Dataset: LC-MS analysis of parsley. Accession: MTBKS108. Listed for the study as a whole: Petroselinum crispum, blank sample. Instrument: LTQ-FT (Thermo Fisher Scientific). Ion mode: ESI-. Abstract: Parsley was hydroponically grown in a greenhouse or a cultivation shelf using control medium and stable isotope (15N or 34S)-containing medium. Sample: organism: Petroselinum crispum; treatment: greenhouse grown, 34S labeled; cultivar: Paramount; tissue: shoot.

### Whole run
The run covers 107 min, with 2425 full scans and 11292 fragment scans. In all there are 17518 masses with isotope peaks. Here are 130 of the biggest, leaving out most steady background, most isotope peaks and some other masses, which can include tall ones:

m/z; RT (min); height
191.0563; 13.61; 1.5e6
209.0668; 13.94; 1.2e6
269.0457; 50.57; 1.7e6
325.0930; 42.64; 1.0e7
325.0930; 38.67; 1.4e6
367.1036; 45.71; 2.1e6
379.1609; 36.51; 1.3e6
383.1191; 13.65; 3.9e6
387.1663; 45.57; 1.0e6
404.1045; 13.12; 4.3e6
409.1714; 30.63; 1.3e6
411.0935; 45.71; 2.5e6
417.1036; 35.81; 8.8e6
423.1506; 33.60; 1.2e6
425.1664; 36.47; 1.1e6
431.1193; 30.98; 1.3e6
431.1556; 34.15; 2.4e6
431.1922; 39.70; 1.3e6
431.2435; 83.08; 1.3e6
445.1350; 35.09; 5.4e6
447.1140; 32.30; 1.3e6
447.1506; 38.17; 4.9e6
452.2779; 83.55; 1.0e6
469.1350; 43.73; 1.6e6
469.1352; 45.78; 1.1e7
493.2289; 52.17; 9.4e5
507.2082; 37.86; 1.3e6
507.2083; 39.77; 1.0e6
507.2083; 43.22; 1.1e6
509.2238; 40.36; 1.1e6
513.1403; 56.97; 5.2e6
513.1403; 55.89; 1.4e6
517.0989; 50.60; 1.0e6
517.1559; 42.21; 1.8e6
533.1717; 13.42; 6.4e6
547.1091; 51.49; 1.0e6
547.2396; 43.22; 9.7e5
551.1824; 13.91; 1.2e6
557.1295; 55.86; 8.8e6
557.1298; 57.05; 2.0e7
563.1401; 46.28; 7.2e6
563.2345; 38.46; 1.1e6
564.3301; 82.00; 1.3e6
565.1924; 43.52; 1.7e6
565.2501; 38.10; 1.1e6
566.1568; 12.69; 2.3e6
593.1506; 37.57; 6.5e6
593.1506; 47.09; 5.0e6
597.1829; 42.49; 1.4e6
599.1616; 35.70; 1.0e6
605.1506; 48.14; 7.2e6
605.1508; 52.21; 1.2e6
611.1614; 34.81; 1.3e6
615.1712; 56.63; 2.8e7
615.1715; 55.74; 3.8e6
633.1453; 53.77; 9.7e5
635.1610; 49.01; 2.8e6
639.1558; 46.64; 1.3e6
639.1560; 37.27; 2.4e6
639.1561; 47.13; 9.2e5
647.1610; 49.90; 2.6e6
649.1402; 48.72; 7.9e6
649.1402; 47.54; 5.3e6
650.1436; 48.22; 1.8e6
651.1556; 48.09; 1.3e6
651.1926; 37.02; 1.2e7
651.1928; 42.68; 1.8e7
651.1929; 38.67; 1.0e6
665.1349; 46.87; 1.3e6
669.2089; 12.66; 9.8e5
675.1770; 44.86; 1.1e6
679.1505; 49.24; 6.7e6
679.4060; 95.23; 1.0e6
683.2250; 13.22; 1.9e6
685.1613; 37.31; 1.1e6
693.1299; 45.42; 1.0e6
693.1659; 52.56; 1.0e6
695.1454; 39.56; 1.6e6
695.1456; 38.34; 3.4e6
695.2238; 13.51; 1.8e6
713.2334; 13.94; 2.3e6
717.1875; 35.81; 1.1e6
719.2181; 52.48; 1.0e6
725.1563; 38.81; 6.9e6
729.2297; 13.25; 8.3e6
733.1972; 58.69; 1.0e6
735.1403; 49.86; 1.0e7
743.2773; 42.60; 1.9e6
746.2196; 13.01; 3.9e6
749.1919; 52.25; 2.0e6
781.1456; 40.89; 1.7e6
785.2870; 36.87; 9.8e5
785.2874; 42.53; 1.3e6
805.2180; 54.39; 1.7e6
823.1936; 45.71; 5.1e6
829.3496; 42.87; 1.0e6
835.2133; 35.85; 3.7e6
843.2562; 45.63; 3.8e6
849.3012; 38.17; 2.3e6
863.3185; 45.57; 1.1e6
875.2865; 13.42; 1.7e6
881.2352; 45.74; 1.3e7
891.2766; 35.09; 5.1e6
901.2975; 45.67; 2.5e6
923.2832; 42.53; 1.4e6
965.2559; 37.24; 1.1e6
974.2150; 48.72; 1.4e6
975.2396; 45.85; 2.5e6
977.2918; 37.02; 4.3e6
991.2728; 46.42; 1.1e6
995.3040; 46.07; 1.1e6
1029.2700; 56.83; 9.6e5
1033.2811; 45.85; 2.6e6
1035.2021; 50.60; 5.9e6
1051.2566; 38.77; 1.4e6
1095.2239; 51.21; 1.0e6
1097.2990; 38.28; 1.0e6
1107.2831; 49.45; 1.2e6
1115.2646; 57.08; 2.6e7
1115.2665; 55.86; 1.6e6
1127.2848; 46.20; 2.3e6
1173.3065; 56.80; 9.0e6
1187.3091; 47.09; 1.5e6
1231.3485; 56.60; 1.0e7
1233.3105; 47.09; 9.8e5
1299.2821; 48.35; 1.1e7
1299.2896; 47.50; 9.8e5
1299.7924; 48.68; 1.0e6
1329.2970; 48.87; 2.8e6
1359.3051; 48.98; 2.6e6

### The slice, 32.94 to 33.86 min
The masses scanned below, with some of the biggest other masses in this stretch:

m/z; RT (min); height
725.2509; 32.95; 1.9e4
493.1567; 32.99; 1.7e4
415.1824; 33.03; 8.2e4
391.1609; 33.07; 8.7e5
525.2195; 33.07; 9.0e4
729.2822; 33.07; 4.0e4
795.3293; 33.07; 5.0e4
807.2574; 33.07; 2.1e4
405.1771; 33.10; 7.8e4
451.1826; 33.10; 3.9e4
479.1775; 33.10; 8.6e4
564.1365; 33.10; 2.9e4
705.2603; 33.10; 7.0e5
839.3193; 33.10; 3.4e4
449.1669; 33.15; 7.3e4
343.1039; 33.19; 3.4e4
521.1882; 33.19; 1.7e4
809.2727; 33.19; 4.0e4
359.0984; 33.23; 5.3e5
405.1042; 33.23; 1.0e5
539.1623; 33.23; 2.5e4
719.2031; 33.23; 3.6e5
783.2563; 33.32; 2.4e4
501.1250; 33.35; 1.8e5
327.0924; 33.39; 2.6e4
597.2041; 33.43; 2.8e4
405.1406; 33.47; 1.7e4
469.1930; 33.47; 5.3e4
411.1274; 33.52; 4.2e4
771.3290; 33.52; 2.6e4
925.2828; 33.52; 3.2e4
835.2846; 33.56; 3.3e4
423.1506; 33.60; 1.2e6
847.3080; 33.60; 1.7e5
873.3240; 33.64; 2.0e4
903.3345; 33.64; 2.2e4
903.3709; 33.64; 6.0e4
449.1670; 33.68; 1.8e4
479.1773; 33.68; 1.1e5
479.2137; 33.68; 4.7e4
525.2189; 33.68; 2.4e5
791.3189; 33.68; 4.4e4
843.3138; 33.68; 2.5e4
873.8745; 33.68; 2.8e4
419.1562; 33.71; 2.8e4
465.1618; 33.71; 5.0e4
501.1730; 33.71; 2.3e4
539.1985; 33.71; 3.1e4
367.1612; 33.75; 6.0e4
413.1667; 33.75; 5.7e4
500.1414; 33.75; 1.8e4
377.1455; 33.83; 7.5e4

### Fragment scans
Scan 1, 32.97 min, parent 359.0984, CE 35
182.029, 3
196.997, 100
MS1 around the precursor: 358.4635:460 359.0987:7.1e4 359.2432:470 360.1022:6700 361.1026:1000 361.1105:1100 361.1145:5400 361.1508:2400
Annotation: Tentative composition C15H19O10-. This scan alone may not settle the call. Some main peaks are unassigned, so the spectrum may be mixed.

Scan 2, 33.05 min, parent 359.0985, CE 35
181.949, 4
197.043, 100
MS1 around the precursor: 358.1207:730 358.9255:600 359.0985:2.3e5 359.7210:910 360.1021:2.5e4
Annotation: Ion formula C15H19O10-; adduct and structure open. This scan alone may not settle the call. Some main peaks are unassigned, so the spectrum may be mixed.

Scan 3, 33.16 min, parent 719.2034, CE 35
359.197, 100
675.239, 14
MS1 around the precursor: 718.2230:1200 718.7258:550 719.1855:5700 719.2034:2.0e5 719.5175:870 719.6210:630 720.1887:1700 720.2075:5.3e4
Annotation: Tentative composition C30H39O20-. This ion alone may not settle the call. Some main peaks are unassigned, so the spectrum may be mixed.

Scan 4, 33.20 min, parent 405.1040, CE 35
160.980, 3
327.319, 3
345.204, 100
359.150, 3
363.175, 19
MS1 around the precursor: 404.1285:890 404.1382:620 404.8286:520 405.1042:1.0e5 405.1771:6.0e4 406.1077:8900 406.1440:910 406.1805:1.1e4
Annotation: Ion formula C16H21O12-; adduct and structure open. This ion alone may not settle the call. Some main peaks are unassigned, so the spectrum may be mixed.

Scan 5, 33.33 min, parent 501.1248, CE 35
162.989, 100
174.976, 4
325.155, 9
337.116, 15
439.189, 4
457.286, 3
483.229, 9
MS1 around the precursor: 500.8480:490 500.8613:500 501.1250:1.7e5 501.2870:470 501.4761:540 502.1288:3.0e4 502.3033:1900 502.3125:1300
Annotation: Ion formula C21H25O14-; adduct and structure open. This scan alone may not settle the call.

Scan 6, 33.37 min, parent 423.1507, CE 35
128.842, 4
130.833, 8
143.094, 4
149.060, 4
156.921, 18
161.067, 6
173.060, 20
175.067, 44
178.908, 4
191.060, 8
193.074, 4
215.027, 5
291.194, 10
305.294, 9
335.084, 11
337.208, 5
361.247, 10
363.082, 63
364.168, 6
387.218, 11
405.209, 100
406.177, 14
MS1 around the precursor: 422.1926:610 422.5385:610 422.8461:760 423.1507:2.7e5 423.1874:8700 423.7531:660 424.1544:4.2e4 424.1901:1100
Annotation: Ion formula C17H27O12-; adduct and structure open. This scan alone may not settle the call. Some main peaks are unassigned, so the spectrum may be mixed.

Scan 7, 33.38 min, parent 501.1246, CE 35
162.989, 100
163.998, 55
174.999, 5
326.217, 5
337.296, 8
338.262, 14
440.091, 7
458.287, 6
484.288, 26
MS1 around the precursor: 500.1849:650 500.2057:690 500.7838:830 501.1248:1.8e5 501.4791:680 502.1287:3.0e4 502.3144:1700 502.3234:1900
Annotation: C21H25O14-; most likely C21H26O14 as [M-H]-. No structure assigned. This scan alone may not settle the call.
Fragment ions:
m/z 162.989 C4H3O7-

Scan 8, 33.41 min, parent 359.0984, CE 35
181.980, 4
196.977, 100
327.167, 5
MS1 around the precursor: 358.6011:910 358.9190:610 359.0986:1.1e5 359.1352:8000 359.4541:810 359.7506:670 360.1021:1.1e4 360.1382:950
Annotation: Ion formula C15H19O10-; adduct and structure open. This scan alone may not settle the call. Some main peaks are unassigned, so the spectrum may be mixed.

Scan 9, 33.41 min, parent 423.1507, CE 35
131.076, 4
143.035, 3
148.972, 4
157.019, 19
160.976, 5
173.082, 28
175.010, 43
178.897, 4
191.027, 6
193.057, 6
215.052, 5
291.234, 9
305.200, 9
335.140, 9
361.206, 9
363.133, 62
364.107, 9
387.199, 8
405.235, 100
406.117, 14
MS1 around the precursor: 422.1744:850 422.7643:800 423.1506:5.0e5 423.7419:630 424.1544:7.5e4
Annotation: Tentative composition C17H27O12-. Some main peaks are unassigned, so the spectrum may be mixed.

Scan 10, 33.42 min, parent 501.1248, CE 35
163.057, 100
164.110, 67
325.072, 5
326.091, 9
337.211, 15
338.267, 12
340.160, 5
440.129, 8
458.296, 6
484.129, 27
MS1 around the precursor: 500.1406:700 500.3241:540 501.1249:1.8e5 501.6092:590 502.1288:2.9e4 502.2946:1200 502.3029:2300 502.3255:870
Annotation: Ion formula C21H25O14-; adduct and structure open. This scan alone may not settle the call. Some main peaks are unassigned, so the spectrum may be mixed.

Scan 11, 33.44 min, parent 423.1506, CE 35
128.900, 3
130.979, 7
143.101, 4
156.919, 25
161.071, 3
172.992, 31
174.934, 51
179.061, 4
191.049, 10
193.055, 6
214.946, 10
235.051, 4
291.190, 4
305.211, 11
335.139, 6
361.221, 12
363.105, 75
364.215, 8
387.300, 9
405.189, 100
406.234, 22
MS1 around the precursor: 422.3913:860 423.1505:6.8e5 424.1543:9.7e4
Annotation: Ion formula C17H27O12-; adduct and structure open. This scan alone may not settle the call. Some main peaks are unassigned, so the spectrum may be mixed.

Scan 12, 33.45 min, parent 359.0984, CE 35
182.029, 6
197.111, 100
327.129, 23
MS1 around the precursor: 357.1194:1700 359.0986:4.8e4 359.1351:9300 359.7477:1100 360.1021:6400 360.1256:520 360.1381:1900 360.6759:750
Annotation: Ion formula C15H19O10-; adduct and structure open. This scan alone may not settle the call. Some main peaks are unassigned, so the spectrum may be mixed.

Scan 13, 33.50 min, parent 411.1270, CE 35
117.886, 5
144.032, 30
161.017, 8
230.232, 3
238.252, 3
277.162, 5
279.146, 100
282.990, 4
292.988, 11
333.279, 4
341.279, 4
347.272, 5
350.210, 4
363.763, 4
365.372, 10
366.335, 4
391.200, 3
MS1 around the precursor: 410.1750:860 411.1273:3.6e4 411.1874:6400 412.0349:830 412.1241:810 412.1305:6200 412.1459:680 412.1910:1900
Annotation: [M-H]- of C15H20N6O8; best candidate, uncertain: N6-Threonylcarbamoyladenosine, CC(O)C(NC(=O)Nc1ncnc2c1ncn2C1OC(CO)C(O)C1O)C(=O)O.
Fragment ions:
m/z 279.146 C13H19N4O3-
Ranked candidates for C15H20N6O8 [M-H]-:
N6-Threonylcarbamoyladenosine, CC(O)C(NC(=O)Nc1ncnc2c1ncn2C1OC(CO)C(O)C1O)C(=O)O 0.62
other 0.38

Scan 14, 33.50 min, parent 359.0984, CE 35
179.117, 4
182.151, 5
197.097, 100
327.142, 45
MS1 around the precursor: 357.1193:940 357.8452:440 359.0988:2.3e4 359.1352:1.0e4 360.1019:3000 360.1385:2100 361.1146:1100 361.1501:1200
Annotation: C15H19O10-; most likely C15H20O10 as [M-H]-. No structure assigned. This scan alone may not settle the call.
Ranked candidates for C15H20O10 [M-H]-:
6'-Methoxypolygoacetophenoside, COc1cc(O)c(OC2OC(CO)C(O)C(O)C2O)c(O)c1C(C)=O 0.07
Glucosyringic acid, COc1cc(C(=O)O)cc(OC)c1OC1OC(CO)C(O)C(O)C1O 0.03
other 0.90

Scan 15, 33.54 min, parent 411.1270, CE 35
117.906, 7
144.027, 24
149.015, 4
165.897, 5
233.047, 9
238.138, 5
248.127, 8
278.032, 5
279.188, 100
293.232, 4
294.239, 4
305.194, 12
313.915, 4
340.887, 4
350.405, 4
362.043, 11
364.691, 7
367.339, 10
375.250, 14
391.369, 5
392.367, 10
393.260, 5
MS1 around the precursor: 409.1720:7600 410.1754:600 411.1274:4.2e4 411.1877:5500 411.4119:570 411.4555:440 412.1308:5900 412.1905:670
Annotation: Tentative composition C15H19N6O8-. Some main peaks are unassigned, so the spectrum may be mixed.

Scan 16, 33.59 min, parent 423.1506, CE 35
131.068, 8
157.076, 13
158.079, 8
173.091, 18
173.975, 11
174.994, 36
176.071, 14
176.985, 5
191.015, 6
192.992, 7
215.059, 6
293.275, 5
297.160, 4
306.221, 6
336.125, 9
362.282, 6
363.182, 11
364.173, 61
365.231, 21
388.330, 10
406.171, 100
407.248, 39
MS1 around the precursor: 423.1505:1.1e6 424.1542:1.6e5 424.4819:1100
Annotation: Ion formula C17H27O12-; adduct and structure open. This scan alone may not settle the call. Some main peaks are unassigned, so the spectrum may be mixed.

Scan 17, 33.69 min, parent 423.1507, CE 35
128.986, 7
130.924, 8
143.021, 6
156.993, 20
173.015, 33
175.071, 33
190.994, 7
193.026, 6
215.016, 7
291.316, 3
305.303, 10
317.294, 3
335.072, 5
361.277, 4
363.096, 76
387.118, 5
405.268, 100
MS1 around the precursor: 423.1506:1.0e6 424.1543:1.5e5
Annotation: Ion formula C17H27O12-; adduct and structure open. This scan alone may not settle the call. Some main peaks are unassigned, so the spectrum may be mixed.

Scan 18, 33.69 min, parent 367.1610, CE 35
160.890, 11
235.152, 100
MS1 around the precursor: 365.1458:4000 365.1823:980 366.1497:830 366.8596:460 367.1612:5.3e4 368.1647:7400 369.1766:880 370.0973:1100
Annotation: Tentative composition C15H27O10-. This ion alone may not settle the call. Some main peaks are unassigned, so the spectrum may be mixed.

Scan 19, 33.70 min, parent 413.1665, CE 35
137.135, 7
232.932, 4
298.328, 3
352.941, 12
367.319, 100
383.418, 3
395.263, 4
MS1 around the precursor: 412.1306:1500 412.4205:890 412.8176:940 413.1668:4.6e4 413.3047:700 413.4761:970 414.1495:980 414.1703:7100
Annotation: Ion formula C16H29O12-; adduct and structure open. This scan alone may not settle the call. Some main peaks are unassigned, so the spectrum may be mixed.

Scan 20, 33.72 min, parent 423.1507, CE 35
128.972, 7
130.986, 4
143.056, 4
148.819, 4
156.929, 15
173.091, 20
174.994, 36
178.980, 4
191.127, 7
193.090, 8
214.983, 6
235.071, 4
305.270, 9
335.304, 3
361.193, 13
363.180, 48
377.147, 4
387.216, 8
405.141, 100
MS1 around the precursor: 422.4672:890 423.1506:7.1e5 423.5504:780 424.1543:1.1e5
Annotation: Ion formula C17H27O12-; adduct and structure open. This scan alone may not settle the call. Some main peaks are unassigned, so the spectrum may be mixed.

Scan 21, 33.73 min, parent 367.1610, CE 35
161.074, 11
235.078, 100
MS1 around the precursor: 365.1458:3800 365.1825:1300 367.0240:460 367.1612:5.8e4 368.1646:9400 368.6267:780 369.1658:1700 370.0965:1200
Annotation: Ion formula C15H27O10-; adduct and structure open. This scan alone may not settle the call. Some main peaks are unassigned, so the spectrum may be mixed.

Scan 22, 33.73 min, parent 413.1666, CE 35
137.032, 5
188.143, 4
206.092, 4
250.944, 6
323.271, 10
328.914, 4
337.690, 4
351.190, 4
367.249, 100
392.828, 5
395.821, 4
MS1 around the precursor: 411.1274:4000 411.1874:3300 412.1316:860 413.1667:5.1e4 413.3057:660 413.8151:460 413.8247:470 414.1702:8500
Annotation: Ion formula C16H29O12-; adduct and structure open. This scan alone may not settle the call. Some main peaks are unassigned, so the spectrum may be mixed.

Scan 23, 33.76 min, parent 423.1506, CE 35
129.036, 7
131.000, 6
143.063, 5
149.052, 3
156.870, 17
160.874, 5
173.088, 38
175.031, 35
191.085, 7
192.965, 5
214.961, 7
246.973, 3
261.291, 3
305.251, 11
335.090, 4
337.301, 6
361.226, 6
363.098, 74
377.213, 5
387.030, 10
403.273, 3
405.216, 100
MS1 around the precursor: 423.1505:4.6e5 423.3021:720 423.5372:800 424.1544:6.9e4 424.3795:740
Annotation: Ion formula C17H27O12-; adduct and structure open. This scan alone may not settle the call. Some main peaks are unassigned, so the spectrum may be mixed.

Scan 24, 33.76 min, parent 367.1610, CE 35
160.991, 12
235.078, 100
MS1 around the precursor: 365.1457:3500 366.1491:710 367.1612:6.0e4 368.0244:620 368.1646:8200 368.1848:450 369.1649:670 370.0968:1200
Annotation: Ion formula C15H27O10-; adduct and structure open. This scan alone may not settle the call. Some main peaks are unassigned, so the spectrum may be mixed.

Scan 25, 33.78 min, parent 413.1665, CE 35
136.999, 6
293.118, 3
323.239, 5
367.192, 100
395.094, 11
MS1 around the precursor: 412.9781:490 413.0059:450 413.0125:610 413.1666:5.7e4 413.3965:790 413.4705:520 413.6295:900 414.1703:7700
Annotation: Ion formula C16H29O12-; adduct and structure open. This scan alone may not settle the call. Some main peaks are unassigned, so the spectrum may be mixed.

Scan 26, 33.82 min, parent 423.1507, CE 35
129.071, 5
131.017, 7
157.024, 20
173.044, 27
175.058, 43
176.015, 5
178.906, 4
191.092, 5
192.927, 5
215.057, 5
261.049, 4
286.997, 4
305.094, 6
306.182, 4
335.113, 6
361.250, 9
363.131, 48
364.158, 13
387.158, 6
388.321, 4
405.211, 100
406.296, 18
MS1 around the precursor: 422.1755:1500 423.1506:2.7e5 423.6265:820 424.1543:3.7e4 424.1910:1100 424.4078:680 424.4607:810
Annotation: Ion formula C17H27O12-; adduct and structure open. This scan alone may not settle the call. Some main peaks are unassigned, so the spectrum may be mixed.

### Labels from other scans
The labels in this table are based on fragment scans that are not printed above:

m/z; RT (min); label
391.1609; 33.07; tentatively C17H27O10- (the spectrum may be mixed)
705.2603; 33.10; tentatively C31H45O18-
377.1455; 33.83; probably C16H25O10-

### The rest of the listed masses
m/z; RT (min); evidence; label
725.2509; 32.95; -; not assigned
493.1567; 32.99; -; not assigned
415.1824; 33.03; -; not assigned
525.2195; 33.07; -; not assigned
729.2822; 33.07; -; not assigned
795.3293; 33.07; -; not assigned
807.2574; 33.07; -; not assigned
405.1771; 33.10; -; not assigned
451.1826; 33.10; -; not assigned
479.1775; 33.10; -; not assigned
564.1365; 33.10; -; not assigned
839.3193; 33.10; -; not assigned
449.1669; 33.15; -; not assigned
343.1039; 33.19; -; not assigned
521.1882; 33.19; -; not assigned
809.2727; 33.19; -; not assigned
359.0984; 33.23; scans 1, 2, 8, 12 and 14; probably C15H20O10 [M-H]-
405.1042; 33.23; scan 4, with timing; probably [M+HCOO]- of the molecule that gives 359.0984 (C15H20O10)
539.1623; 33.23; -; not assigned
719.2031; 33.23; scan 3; tentatively C30H39O20- (the spectrum may be mixed)
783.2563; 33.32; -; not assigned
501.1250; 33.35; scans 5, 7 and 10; probably C21H26O14 [M-H]-
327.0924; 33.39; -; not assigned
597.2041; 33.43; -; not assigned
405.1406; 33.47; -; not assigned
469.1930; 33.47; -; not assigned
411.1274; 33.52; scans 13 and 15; tentatively N6-Threonylcarbamoyladenosine, C15H20N6O8 [M-H]-
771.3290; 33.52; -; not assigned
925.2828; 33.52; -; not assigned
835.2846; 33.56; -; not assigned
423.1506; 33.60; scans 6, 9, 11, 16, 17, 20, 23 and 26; probably C17H27O12- (the spectrum may be mixed)
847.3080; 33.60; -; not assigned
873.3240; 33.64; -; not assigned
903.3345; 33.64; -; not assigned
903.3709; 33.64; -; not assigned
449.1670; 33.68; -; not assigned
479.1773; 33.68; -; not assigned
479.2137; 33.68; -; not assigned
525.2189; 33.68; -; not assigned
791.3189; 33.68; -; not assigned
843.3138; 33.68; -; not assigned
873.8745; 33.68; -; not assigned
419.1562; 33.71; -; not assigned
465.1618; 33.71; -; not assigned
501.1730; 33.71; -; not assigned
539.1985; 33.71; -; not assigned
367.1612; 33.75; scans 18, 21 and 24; tentatively C15H27O10- (the spectrum may be mixed)
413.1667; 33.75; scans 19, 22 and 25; probably C16H29O12- (the spectrum may be mixed)
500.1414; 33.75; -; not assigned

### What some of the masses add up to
- At 33.23 min, 2 masses probably come from one molecule, C15H20O10: 359.0984 [M-H]- and 405.1042 [M+HCOO]-.